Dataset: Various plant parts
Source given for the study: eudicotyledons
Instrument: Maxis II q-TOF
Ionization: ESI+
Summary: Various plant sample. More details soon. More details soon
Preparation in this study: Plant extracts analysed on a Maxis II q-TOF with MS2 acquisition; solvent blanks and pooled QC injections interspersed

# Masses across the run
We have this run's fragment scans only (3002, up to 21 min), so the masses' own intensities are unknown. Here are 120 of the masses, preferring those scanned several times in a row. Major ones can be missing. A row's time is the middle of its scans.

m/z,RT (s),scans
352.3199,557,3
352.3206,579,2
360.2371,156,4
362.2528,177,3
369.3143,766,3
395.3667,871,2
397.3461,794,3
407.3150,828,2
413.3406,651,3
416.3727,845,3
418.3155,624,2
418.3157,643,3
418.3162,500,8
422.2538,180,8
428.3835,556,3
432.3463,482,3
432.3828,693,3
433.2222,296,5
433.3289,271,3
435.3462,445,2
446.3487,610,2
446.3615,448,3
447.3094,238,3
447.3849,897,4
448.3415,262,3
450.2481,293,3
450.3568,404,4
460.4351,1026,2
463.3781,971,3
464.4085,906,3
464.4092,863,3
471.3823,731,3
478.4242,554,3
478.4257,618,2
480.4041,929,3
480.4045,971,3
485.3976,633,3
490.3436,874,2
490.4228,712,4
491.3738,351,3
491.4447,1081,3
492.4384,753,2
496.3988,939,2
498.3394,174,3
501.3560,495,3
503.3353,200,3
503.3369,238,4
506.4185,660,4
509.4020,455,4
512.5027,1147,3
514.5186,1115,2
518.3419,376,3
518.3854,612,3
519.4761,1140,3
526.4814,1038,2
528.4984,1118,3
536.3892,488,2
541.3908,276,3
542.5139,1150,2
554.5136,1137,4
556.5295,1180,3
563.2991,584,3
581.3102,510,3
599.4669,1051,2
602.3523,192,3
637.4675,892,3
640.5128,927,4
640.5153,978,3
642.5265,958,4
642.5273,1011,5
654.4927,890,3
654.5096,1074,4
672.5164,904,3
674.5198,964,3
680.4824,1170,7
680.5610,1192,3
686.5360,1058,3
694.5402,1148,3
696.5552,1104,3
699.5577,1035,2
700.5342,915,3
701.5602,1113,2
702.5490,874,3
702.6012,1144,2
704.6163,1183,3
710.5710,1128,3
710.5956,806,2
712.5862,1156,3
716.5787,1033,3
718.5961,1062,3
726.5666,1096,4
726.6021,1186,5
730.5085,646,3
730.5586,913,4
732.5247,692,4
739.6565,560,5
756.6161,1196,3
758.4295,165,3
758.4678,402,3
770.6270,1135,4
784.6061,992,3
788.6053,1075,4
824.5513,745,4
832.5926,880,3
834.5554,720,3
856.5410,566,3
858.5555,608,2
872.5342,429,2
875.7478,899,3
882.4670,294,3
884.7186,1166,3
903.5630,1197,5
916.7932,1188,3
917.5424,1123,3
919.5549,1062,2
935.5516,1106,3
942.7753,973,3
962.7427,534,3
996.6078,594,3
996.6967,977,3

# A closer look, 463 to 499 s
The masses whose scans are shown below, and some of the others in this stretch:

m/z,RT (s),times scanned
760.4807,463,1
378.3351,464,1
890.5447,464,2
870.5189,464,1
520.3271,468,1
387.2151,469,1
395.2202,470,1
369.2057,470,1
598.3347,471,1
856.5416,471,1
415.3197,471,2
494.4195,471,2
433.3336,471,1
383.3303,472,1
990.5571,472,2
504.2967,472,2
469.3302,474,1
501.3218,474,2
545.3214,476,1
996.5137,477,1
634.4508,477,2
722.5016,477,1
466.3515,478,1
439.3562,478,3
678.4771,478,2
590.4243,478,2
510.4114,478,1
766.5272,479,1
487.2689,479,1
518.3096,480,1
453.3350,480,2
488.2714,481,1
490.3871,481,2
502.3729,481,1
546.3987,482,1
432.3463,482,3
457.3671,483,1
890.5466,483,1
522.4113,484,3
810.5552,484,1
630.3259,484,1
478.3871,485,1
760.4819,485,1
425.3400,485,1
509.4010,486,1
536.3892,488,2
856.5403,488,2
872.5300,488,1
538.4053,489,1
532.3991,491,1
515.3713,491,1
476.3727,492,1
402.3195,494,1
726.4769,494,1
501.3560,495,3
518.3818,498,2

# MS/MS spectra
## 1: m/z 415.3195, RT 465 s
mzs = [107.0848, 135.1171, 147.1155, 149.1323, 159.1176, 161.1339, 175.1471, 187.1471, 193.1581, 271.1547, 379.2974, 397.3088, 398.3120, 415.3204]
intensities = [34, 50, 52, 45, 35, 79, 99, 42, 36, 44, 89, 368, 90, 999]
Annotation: Composition C27H43O3+; not identified further. Confidence 1.00.
Peak formulas, by exact mass: 107.0848 C8H11+; 187.1471 C14H19+; 193.1581 C13H21O+; 379.2974 C27H39O+ (2 H2O lost); 397.3088 C27H41O2+ (H2O lost); 415.3204 C27H43O3+ precursor

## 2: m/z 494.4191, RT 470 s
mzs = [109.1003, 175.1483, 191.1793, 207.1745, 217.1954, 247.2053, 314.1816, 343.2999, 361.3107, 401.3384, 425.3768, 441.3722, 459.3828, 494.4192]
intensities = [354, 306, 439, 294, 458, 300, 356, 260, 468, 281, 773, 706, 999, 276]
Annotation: C30H56NO4+; most likely C30H52O4 as [M+NH4]+. No structure assigned. Confidence 0.96. Class: Prenol lipids.
Peak formulas, by exact mass: 109.1003 C8H13+; 191.1793 C14H23+; 207.1745 C14H23O+; 217.1954 C16H25+; 247.2053 C17H27O+; 361.3107 C24H41O2+; 401.3384 C27H45O2+; 441.3722 C30H49O2+ (2 H2O + NH3 lost); 459.3828 C30H51O3+ (H2O + NH3 lost); 494.4192 C30H56NO4+ precursor

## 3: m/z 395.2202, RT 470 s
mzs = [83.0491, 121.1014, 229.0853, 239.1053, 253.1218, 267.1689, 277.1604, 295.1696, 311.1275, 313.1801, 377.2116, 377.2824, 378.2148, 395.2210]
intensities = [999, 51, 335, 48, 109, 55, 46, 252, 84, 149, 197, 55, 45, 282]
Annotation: Composition C25H31O4+; not identified further. Confidence 1.00.
Peak formulas, by exact mass: 83.0491 C5H7O+; 229.0853 C14H13O3+; 239.1053 C16H15O2+; 253.1218 C17H17O2+; 277.1604 C20H21O+; 295.1696 C20H23O2+; 311.1275 C19H19O4+ (C6H12 lost); 313.1801 C20H25O3+ (C5H6O lost); 377.2116 C25H29O3+ (H2O lost); 395.2210 C25H31O4+ precursor

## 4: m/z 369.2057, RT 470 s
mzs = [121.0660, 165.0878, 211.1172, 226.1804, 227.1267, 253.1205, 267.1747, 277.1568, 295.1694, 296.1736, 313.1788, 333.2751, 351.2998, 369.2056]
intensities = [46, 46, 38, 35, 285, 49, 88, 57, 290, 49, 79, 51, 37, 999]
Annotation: Best ion formula, uncertain: C23H29O4+. Confidence 0.57.
Peak formulas, by exact mass: 121.0660 C8H9O+; 227.1267 C12H19O4+; 253.1205 C17H17O2+; 267.1747 C19H23O+; 277.1568 C20H21O+ (C3H8O3 lost); 295.1694 C20H23O2+ (C3H6O2 lost); 313.1788 C20H25O3+ (C3H4O lost); 369.2056 C23H29O4+ precursor

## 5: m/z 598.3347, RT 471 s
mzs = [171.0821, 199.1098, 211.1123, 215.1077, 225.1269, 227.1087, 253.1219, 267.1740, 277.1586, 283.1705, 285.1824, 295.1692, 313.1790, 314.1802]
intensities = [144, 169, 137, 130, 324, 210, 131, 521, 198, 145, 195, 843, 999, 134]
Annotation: Best ion formula, uncertain: C34H48NO8+. Confidence 0.68.
Peak formulas, by exact mass: 171.0821 C12H11O+; 199.1098 C14H15O+; 211.1123 C15H15O+; 215.1077 C14H15O2+; 225.1269 C16H17O+; 227.1087 C15H15O2+; 253.1219 C17H17O2+; 267.1740 C19H23O+; 277.1586 C20H21O+; 283.1705 C19H23O2+; 285.1824 C19H25O2+; 295.1692 C20H23O2+; 313.1790 C20H25O3+

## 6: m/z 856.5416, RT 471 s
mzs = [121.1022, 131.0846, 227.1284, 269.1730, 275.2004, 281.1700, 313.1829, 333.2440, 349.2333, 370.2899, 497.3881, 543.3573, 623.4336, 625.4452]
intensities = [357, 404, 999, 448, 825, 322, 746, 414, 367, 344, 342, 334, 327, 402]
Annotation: Not annotated.

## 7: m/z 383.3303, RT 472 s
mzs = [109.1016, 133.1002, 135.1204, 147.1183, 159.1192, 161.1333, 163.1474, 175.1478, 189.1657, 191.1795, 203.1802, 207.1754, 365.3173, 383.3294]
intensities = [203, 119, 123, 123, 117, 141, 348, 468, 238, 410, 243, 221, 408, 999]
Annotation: Composition C27H43O+; not identified further. Confidence 0.99.
Peak formulas, by exact mass: 109.1016 C8H13+; 191.1795 C14H23+; 203.1802 C15H23+; 207.1754 C14H23O+; 365.3173 C27H41+ (H2O lost); 383.3294 C27H43O+ precursor

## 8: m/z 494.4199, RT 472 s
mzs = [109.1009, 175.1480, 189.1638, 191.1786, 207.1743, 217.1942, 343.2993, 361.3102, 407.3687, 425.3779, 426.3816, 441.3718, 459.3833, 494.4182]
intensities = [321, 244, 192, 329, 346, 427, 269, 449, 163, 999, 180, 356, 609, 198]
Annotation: C30H56NO4+; most likely C30H52O4 as [M+NH4]+. No structure assigned. Confidence 0.99.
Peak formulas, by exact mass: 109.1009 C8H13+; 189.1638 C14H21+; 191.1786 C14H23+; 207.1743 C14H23O+; 217.1942 C16H25+; 361.3102 C24H41O2+; 441.3718 C30H49O2+ (2 H2O + NH3 lost); 459.3833 C30H51O3+ (H2O + NH3 lost); 494.4182 C30H56NO4+ precursor

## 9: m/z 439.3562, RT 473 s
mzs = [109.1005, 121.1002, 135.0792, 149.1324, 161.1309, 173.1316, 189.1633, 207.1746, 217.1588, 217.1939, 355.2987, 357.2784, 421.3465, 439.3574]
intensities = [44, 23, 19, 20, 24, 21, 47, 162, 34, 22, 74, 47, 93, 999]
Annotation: Composition C30H47O2+; not identified further. Possibly formed in the source. Confidence 1.00.
Peak formulas, by exact mass: 109.1005 C8H13+; 135.0792 C9H11O+; 173.1316 C13H17+; 189.1633 C14H21+; 207.1746 C14H23O+; 217.1588 C15H21O+; 217.1939 C16H25+; 355.2987 C25H39O+ (C5H8O lost); 357.2784 C24H37O2+ (C6H10 lost); 421.3465 C30H45O+ (H2O lost); 439.3574 C30H47O2+ precursor

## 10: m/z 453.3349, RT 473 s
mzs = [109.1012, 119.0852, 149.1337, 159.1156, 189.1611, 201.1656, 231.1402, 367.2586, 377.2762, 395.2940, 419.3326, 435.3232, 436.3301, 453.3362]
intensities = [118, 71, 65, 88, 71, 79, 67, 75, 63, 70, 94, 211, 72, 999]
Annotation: Composition C30H45O3+; not identified further. Confidence 0.97.
Peak formulas, by exact mass: 109.1012 C8H13+; 119.0852 C9H11+; 189.1611 C14H21+; 201.1656 C15H21+; 231.1402 C15H19O2+; 367.2586 C25H35O2+ (C5H10O lost); 395.2940 C27H39O2+ (C3H6O lost); 435.3232 C30H43O2+ (H2O lost); 453.3362 C30H45O3+ precursor
Chance of each structure: CC(=CC=CC(C)C1CCC2(C)C3CCC4C(C)(C)C(=O)CCC45CC35CCC12C)C(=O)O as [M+H]+, p=6%; C=C(CO)C(CCC(C)C1CCC2(C)C3=CCC4C(C)(C)C(=O)CCC4(C)C3=CCC12C)OO as [M+H-H2O]+, p=4%; something else, p=90%

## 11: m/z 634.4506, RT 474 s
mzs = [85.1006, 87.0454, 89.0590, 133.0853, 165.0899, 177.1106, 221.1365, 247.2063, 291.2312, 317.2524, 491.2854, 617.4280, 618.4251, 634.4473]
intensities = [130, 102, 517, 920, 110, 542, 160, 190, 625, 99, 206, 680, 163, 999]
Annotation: [M+NH4]+ of C33H60O10. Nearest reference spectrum Nonoxynol-9, CCCCCCCCCc1ccc(OCCOCCOCCOCCOCCOCCOCCOCCOCCO)cc1; the fit is partial, so an isomer is as likely.
Peak formulas, by exact mass: 85.1006 C6H13+; 87.0454 C4H7O2+; 89.0590 C4H9O2+; 165.0899 C10H13O2+; 177.1106 C8H17O4+; 221.1365 C10H21O5+; 247.2063 C17H27O+; 291.2312 C19H31O2+; 491.2854 C24H43O10+; 617.4280 C33H61O10+ (NH3 lost); 634.4473 C33H64NO10+ precursor

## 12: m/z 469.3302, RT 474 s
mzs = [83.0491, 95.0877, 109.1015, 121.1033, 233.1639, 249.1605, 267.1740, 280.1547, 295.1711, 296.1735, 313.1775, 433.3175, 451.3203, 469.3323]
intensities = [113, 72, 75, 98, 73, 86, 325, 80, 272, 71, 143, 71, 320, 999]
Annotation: Composition C30H45O4+; not identified further. Confidence 0.96.
Peak formulas, by exact mass: 83.0491 C5H7O+; 109.1015 C8H13+; 249.1605 C19H21+; 267.1740 C19H23O+; 295.1711 C20H23O2+; 313.1775 C20H25O3+; 451.3203 C30H43O3+ (H2O lost); 469.3323 C30H45O4+ precursor

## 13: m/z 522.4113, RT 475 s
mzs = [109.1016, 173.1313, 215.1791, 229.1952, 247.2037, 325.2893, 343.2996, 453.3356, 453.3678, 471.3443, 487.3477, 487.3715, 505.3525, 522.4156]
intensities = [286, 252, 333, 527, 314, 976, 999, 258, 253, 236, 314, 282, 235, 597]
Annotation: Best ion formula, uncertain: C31H56NO5+. This scan alone may not settle the call. Confidence 0.74.
Peak formulas, by exact mass: 109.1016 C8H13+; 173.1313 C13H17+; 215.1791 C16H23+; 229.1952 C17H25+; 247.2037 C17H27O+; 343.2996 C24H39O+; 487.3715 C31H51O4+ (H2O + NH3 lost); 522.4156 C31H56NO5+ precursor

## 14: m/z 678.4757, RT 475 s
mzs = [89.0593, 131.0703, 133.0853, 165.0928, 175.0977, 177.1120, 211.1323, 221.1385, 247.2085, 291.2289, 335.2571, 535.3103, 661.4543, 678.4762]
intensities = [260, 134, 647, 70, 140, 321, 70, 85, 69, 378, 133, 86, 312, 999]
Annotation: C35H68NO11+; most likely C35H64O11 as [M+NH4]+. No structure assigned. Confidence 0.76.
Peak formulas, by exact mass: 89.0593 C4H9O2+; 131.0703 C6H11O3+; 175.0977 C8H15O4+; 177.1120 C8H17O4+; 211.1323 C12H19O3+; 221.1385 C10H21O5+; 291.2289 C19H31O2+; 335.2571 C21H35O3+; 535.3103 C26H47O11+; 661.4543 C35H65O11+ (NH3 lost); 678.4762 C35H68NO11+ precursor
Chance of each structure for C35H64O11 [M+NH4]+: CCCCCCCCCc1ccc(OCCOCCOCCOCCOCCOCCOCCOCCOCCOCCO)cc1, p=27%; CCCCCCC(C)(C)c1ccc(OCCOCCOCCOCCOCCOCCOCCOCCOCCOCCO)cc1, p=16%; CC(C)CC(C)CC(C)c1ccc(OCCOCCOCCOCCOCCOCCOCCOCCOCCOCCO)cc1, p=4%; something else, p=53%

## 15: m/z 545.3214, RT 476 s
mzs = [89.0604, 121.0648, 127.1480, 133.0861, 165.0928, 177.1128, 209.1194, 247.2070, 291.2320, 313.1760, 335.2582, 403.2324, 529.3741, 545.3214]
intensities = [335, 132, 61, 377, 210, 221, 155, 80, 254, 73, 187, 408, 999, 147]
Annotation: Low-mass fragments fit 127.1480 C9H19+, 89.0604 C4H9O2+.

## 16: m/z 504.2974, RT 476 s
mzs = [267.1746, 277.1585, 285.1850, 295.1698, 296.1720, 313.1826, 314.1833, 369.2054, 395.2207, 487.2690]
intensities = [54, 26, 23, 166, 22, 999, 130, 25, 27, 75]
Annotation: Best ion formula, uncertain: C28H42NO7+. This ion alone may not settle the call. Confidence 0.56.
Peak formulas, by exact mass: 267.1746 C19H23O+; 295.1698 C20H23O2+; 313.1826 C20H25O3+; 487.2690 C28H39O7+ (NH3 lost)

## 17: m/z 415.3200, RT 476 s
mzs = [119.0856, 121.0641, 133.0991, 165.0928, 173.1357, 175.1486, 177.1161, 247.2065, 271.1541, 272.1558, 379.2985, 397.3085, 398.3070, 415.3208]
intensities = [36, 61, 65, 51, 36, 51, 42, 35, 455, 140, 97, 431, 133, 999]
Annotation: Composition C27H43O3+; not identified further.

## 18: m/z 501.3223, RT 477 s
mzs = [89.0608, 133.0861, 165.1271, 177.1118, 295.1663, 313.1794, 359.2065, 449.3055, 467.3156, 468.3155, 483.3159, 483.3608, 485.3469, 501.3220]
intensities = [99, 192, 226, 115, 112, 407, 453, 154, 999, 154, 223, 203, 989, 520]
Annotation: Best ion formula, uncertain: C30H45O6+. This scan alone may not settle the call.

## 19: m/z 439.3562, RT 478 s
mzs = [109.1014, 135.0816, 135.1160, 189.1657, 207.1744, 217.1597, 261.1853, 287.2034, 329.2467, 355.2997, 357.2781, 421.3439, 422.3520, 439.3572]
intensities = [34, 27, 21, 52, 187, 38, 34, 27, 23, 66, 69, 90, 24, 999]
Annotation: Composition C30H47O2+; not identified further. Confidence 1.00.
Peak formulas, by exact mass: 109.1014 C8H13+; 135.0816 C9H11O+; 207.1744 C14H23O+; 217.1597 C15H21O+; 261.1853 C17H25O2+; 287.2034 C19H27O2+; 329.2467 C22H33O2+; 355.2997 C25H39O+ (C5H8O lost); 357.2781 C24H37O2+ (C6H10 lost); 421.3439 C30H45O+ (H2O lost); 439.3572 C30H47O2+ precursor

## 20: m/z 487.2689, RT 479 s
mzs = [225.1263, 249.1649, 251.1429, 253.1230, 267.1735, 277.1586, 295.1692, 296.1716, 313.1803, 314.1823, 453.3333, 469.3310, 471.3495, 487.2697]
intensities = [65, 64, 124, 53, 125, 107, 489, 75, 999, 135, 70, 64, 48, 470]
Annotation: Best ion formula, uncertain: C28H39O7+. Confidence 0.80.
Peak formulas, by exact mass: 225.1263 C16H17O+; 249.1649 C19H21+; 251.1429 C18H19O+; 253.1230 C17H17O2+; 267.1735 C19H23O+; 277.1586 C20H21O+; 295.1692 C20H23O2+; 313.1803 C20H25O3+; 487.2697 C28H39O7+ precursor

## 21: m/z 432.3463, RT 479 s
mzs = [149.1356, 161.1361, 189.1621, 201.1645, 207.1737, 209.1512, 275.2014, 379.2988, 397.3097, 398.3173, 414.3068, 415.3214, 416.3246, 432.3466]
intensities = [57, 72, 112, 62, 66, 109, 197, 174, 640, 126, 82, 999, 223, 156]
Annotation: Composition C27H46NO3+; not identified further. Confidence 1.00. Class: Steroids and steroid derivatives.
Peak formulas, by exact mass: 189.1621 C14H21+; 201.1645 C15H21+; 207.1737 C14H23O+; 209.1512 C13H21O2+; 275.2014 C18H27O2+; 379.2988 C27H39O+ (2 H2O + NH3 lost); 397.3097 C27H41O2+ (H2O + NH3 lost); 415.3214 C27H43O3+ (NH3 lost); 432.3466 C27H46NO3+ precursor

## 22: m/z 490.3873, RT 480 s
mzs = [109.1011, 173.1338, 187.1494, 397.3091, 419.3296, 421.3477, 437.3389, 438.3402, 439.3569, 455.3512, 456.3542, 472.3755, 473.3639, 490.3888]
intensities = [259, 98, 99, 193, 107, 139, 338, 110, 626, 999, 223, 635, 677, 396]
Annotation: Composition C30H52NO4+; not identified further. Confidence 1.00.
Peak formulas, by exact mass: 109.1011 C8H13+; 173.1338 C13H17+; 187.1494 C14H19+; 397.3091 C27H41O2+; 419.3296 C30H43O+; 437.3389 C30H45O2+ (2 H2O + NH3 lost); 455.3512 C30H47O3+ (H2O + NH3 lost); 472.3755 C30H50NO3+ (H2O lost); 473.3639 C30H49O4+ (NH3 lost); 490.3888 C30H52NO4+ precursor

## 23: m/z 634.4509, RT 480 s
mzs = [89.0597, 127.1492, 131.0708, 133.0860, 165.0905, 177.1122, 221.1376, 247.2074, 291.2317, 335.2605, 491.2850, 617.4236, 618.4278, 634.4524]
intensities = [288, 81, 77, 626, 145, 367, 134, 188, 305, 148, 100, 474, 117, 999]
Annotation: Composition C33H64NO10+; not identified further. Confidence 1.00.
Peak formulas, by exact mass: 89.0597 C4H9O2+; 127.1492 C9H19+; 131.0708 C6H11O3+; 165.0905 C10H13O2+; 177.1122 C8H17O4+; 221.1376 C10H21O5+; 247.2074 C17H27O+; 291.2317 C19H31O2+; 491.2850 C24H43O10+; 617.4236 C33H61O10+ (NH3 lost); 634.4524 C33H64NO10+ precursor

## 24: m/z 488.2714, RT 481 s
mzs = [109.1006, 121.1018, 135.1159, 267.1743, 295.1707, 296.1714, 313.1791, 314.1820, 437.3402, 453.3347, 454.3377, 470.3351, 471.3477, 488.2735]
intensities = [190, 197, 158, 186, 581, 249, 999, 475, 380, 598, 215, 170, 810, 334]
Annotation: Best ion formula, uncertain: C28H39O7+. The selected precursor is its M+1 isotope peak. Confidence 0.78.

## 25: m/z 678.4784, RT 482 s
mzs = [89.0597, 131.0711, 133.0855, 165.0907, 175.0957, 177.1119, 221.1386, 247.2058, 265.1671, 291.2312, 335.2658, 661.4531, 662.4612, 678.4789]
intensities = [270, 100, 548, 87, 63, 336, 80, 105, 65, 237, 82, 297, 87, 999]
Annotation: [M+NH4]+ of C35H64O11; a weak lead is CCCCCCCCCc1ccc(OCCOCCOCCOCCOCCOCCOCCOCCOCCOCCO)cc1 or something close to it. Confidence 0.50.
Peak formulas, by exact mass: 89.0597 C4H9O2+; 131.0711 C6H11O3+; 165.0907 C10H13O2+; 175.0957 C8H15O4+; 177.1119 C8H17O4+; 221.1386 C10H21O5+; 247.2058 C17H27O+; 291.2312 C19H31O2+; 661.4531 C35H65O11+ (NH3 lost); 678.4789 C35H68NO11+ precursor
Chance of each structure for C35H64O11 [M+NH4]+: CCCCCCCCCc1ccc(OCCOCCOCCOCCOCCOCCOCCOCCOCCOCCO)cc1, p=27%; CCCCCCC(C)(C)c1ccc(OCCOCCOCCOCCOCCOCCOCCOCCOCCOCCO)cc1, p=16%; CC(C)CC(C)CC(C)c1ccc(OCCOCCOCCOCCOCCOCCOCCOCCOCCOCCO)cc1, p=4%; something else, p=53%

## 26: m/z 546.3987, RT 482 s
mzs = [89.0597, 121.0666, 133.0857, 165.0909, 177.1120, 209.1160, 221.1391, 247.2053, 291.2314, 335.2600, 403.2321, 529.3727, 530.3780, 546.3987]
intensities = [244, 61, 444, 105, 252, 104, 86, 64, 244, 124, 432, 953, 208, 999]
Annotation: C29H56NO8+; most likely C29H52O8 as [M+NH4]+. No structure assigned. Confidence 0.96. Class: Benzene and substituted derivatives.
Peak formulas, by exact mass: 165.0909 C10H13O2+; 209.1160 C12H17O3+; 247.2053 C17H27O+; 291.2314 C19H31O2+; 403.2321 C20H35O8+; 529.3727 C29H53O8+ (NH3 lost); 546.3987 C29H56NO8+ precursor
Chance of each structure for C29H52O8 [M+NH4]+: CCCCCCC(C)(C)c1ccc(OCCOCCOCCOCCOCCOCCOCCO)cc1, p=20%; CCCCCCCCCc1ccc(OCCOCCOCCOCCOCCOCCOCCO)cc1, p=15%; CCC(C)CCC(CC)c1ccc(OCCOCCOCCOCCOCCOCCOCCO)cc1, p=5%; CC(C)CCCCCCc1ccc(OCCOCCOCCOCCOCCOCCOCCO)cc1, p=4%; something else, p=56%

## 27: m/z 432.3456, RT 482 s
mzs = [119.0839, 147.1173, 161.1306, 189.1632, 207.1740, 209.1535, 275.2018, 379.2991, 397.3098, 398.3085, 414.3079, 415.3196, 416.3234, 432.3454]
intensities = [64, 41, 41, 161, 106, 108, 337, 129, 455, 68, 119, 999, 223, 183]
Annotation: Composition C27H46NO3+; not identified further. Confidence 1.00.
Peak formulas, by exact mass: 119.0839 C9H11+; 189.1632 C14H21+; 207.1740 C14H23O+; 209.1535 C13H21O2+; 275.2018 C18H27O2+; 379.2991 C27H39O+ (2 H2O + NH3 lost); 397.3098 C27H41O2+ (H2O + NH3 lost); 398.3085 C26H40NO2+; 415.3196 C27H43O3+ (NH3 lost); 432.3454 C27H46NO3+ precursor

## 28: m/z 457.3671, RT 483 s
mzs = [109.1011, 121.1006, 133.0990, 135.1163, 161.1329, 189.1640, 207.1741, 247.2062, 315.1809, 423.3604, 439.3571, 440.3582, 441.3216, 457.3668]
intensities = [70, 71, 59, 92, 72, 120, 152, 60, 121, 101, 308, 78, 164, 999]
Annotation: Composition C30H49O3+; not identified further. Confidence 0.97.
Peak formulas, by exact mass: 109.1011 C8H13+; 189.1640 C14H21+; 207.1741 C14H23O+; 247.2062 C17H27O+; 439.3571 C30H47O2+ (H2O lost); 457.3668 C30H49O3+ precursor

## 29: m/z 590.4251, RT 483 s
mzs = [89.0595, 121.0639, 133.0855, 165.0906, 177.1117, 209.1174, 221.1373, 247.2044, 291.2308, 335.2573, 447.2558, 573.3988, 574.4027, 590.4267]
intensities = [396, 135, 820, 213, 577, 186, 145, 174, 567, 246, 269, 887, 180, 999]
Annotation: C31H60NO9+; most likely C31H56O9 as [M+NH4]+. No structure assigned. Confidence 0.77.
Peak formulas, by exact mass: 121.0639 C8H9O+; 165.0906 C10H13O2+; 209.1174 C12H17O3+; 247.2044 C17H27O+; 291.2308 C19H31O2+; 447.2558 C22H39O9+; 573.3988 C31H57O9+ (NH3 lost); 590.4267 C31H60NO9+ precursor
Chance of each structure for C31H56O9 [M+NH4]+: CCCCCCC(C)(C)c1ccc(OCCOCCOCCOCCOCCOCCOCCOCCO)cc1, p=19%; CCCCCCCCCc1ccc(OCCOCCOCCOCCOCCOCCOCCOCCO)cc1, p=18%; something else, p=63%

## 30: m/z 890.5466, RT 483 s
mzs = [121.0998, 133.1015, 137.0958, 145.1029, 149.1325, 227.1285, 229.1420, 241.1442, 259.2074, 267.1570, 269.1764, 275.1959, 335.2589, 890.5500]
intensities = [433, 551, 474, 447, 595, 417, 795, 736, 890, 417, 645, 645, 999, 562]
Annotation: Best ion formula, uncertain: C45H80NO16+. This scan alone may not settle the call. Confidence 0.72.
Peak formulas, by exact mass: 137.0958 C9H13O+; 227.1285 C12H19O4+; 229.1420 C12H21O4+; 241.1442 C13H21O4+; 259.2074 C18H27O+; 267.1570 C15H23O4+; 335.2589 C21H35O3+; 890.5500 C45H80NO16+ precursor

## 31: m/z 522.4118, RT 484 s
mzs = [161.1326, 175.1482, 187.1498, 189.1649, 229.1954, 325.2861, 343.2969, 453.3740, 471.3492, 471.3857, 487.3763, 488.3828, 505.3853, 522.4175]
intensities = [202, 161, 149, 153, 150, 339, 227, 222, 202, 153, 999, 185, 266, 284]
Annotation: Best ion formula, uncertain: C31H56NO5+. This scan alone may not settle the call. Confidence 0.68.
Peak formulas, by exact mass: 187.1498 C14H19+; 189.1649 C14H21+; 229.1954 C17H25+; 343.2969 C24H39O+; 487.3763 C31H51O4+ (H2O + NH3 lost); 505.3853 C31H53O5+ (NH3 lost); 522.4175 C31H56NO5+ precursor

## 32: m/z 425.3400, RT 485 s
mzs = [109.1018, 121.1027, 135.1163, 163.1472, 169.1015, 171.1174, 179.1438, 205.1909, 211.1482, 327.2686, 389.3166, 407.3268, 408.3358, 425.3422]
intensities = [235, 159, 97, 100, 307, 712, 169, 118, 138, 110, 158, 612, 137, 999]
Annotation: Best ion formula, uncertain: C29H45O2+. Confidence 0.83.
Peak formulas, by exact mass: 109.1018 C8H13+; 169.1015 C13H13+; 171.1174 C13H15+; 179.1438 C12H19O+; 211.1482 C16H19+; 327.2686 C23H35O+ (C6H10O lost); 389.3166 C29H41+ (2 H2O lost); 407.3268 C29H43O+ (H2O lost); 425.3422 C29H45O2+ precursor
Chance of each structure for C29H44O2 [M+H]+: 25-Nor-5(10)-dehydroisokarounidiol, CC1(CO)CCC2(C)CCC3(C)c4ccc5c(c4CCC3(C)C2C1)CCC(O)C5(C)C, p=13%; something else, p=87%

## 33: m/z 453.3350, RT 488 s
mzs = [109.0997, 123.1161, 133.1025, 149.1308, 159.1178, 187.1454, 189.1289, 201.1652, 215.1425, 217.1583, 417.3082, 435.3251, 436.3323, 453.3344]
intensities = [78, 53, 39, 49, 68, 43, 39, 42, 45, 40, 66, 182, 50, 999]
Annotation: Composition C30H45O3+; not identified further. Confidence 0.99.
Peak formulas, by exact mass: 109.0997 C8H13+; 189.1289 C13H17O+; 201.1652 C15H21+; 215.1425 C15H19O+; 217.1583 C15H21O+; 435.3251 C30H43O2+ (H2O lost); 453.3344 C30H45O3+ precursor

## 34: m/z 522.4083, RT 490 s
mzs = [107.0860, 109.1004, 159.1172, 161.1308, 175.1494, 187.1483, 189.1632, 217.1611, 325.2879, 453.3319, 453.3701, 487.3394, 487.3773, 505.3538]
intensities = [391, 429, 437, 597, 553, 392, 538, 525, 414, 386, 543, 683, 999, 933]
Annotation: Best ion formula, uncertain: C31H56NO5+. This scan alone may not settle the call. Confidence 0.65.
Peak formulas, by exact mass: 107.0860 C8H11+; 109.1004 C8H13+; 187.1483 C14H19+; 189.1632 C14H21+; 487.3773 C31H51O4+ (H2O + NH3 lost)

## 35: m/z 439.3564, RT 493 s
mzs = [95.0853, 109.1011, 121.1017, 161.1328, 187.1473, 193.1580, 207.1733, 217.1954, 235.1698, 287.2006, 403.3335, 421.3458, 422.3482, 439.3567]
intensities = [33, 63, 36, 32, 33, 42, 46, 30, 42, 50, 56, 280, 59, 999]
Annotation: Composition C30H47O2+; not identified further. Confidence 0.97.
Peak formulas, by exact mass: 95.0853 C7H11+; 109.1011 C8H13+; 187.1473 C14H19+; 193.1580 C13H21O+; 207.1733 C14H23O+; 217.1954 C16H25+; 235.1698 C15H23O2+; 287.2006 C19H27O2+; 403.3335 C30H43+ (2 H2O lost); 421.3458 C30H45O+ (H2O lost); 439.3567 C30H47O2+ precursor

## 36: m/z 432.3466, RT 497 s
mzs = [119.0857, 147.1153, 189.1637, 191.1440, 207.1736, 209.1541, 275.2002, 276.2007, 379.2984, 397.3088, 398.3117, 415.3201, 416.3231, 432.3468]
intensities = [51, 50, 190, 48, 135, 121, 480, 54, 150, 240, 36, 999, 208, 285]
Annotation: C27H46NO3+; most likely C27H42O3 as [M+NH4]+. No structure assigned. Confidence 0.98.
Peak formulas, by exact mass: 119.0857 C9H11+; 189.1637 C14H21+; 191.1440 C13H19O+; 207.1736 C14H23O+; 209.1541 C13H21O2+; 275.2002 C18H27O2+; 379.2984 C27H39O+ (2 H2O + NH3 lost); 397.3088 C27H41O2+ (H2O + NH3 lost); 415.3201 C27H43O3+ (NH3 lost); 432.3468 C27H46NO3+ precursor

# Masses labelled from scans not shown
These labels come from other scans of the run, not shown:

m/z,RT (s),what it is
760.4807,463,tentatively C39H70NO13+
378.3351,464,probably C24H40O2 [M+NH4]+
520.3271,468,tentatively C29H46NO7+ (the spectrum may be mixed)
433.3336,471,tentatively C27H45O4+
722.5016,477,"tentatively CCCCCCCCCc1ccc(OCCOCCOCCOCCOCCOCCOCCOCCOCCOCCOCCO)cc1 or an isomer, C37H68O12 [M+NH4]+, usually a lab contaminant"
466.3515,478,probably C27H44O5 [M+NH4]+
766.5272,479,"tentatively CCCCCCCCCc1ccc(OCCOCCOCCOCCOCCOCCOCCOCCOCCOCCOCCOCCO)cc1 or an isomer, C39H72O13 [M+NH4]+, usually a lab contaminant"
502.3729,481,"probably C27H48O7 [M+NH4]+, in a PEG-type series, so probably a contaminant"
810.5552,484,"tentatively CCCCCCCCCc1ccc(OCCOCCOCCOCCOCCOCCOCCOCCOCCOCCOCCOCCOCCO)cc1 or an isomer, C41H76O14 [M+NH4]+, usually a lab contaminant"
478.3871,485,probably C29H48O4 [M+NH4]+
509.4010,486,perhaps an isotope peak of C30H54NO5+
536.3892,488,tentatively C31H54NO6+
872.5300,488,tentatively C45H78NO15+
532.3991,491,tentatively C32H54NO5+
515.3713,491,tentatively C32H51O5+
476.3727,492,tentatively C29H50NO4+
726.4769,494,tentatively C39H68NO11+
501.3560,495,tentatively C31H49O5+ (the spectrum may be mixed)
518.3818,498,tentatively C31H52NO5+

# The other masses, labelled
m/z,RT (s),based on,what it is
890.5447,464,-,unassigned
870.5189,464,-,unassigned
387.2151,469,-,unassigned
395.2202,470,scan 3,C25H31O4+
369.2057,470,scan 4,tentatively C23H29O4+
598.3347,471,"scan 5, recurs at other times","tentatively C34H48NO8+ (perhaps background, or a peak's tail)"
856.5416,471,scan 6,unassigned
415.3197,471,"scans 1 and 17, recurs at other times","C27H43O3+ (perhaps background, or a peak's tail)"
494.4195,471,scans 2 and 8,probably C30H52O4 [M+NH4]+
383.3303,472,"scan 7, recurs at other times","C27H43O+ (perhaps background, or a peak's tail)"
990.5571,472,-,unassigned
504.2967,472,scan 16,tentatively C28H42NO7+
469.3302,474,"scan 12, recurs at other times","C30H45O4+ (perhaps background, or a peak's tail)"
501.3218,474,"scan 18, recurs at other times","tentatively C30H45O6+ (perhaps background, or a peak's tail)"
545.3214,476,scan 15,unassigned
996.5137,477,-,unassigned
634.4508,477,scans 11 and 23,"tentatively Nonoxynol-9 or an isomer, C33H60O10 [M+NH4]+, usually a lab contaminant"
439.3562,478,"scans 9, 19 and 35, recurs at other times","C30H47O2+ (perhaps background, or a peak's tail)"
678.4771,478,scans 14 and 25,"tentatively CCCCCCCCCc1ccc(OCCOCCOCCOCCOCCOCCOCCOCCOCCOCCO)cc1 or an isomer, C35H64O11 [M+NH4]+, usually a lab contaminant"
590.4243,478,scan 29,"probably C31H56O9 [M+NH4]+, in a PEG-type series, so probably a contaminant"
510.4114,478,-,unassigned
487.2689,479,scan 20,tentatively C28H39O7+
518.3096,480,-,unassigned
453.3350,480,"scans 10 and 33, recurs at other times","C30H45O3+ (perhaps background, or a peak's tail)"
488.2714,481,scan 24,perhaps an isotope peak of C28H39O7+
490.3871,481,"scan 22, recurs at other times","C30H52NO4+ (perhaps background, or a peak's tail)"
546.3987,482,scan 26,"probably C29H52O8 [M+NH4]+, in a PEG-type series, so probably a contaminant"
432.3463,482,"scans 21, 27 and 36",probably C27H42O3 [M+NH4]+
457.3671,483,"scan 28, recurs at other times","C30H49O3+ (perhaps background, or a peak's tail)"
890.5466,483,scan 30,tentatively C45H80NO16+
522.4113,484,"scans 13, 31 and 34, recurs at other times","tentatively C31H56NO5+ (perhaps background, or a peak's tail)"
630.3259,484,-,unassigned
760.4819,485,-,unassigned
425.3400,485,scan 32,tentatively C29H45O2+
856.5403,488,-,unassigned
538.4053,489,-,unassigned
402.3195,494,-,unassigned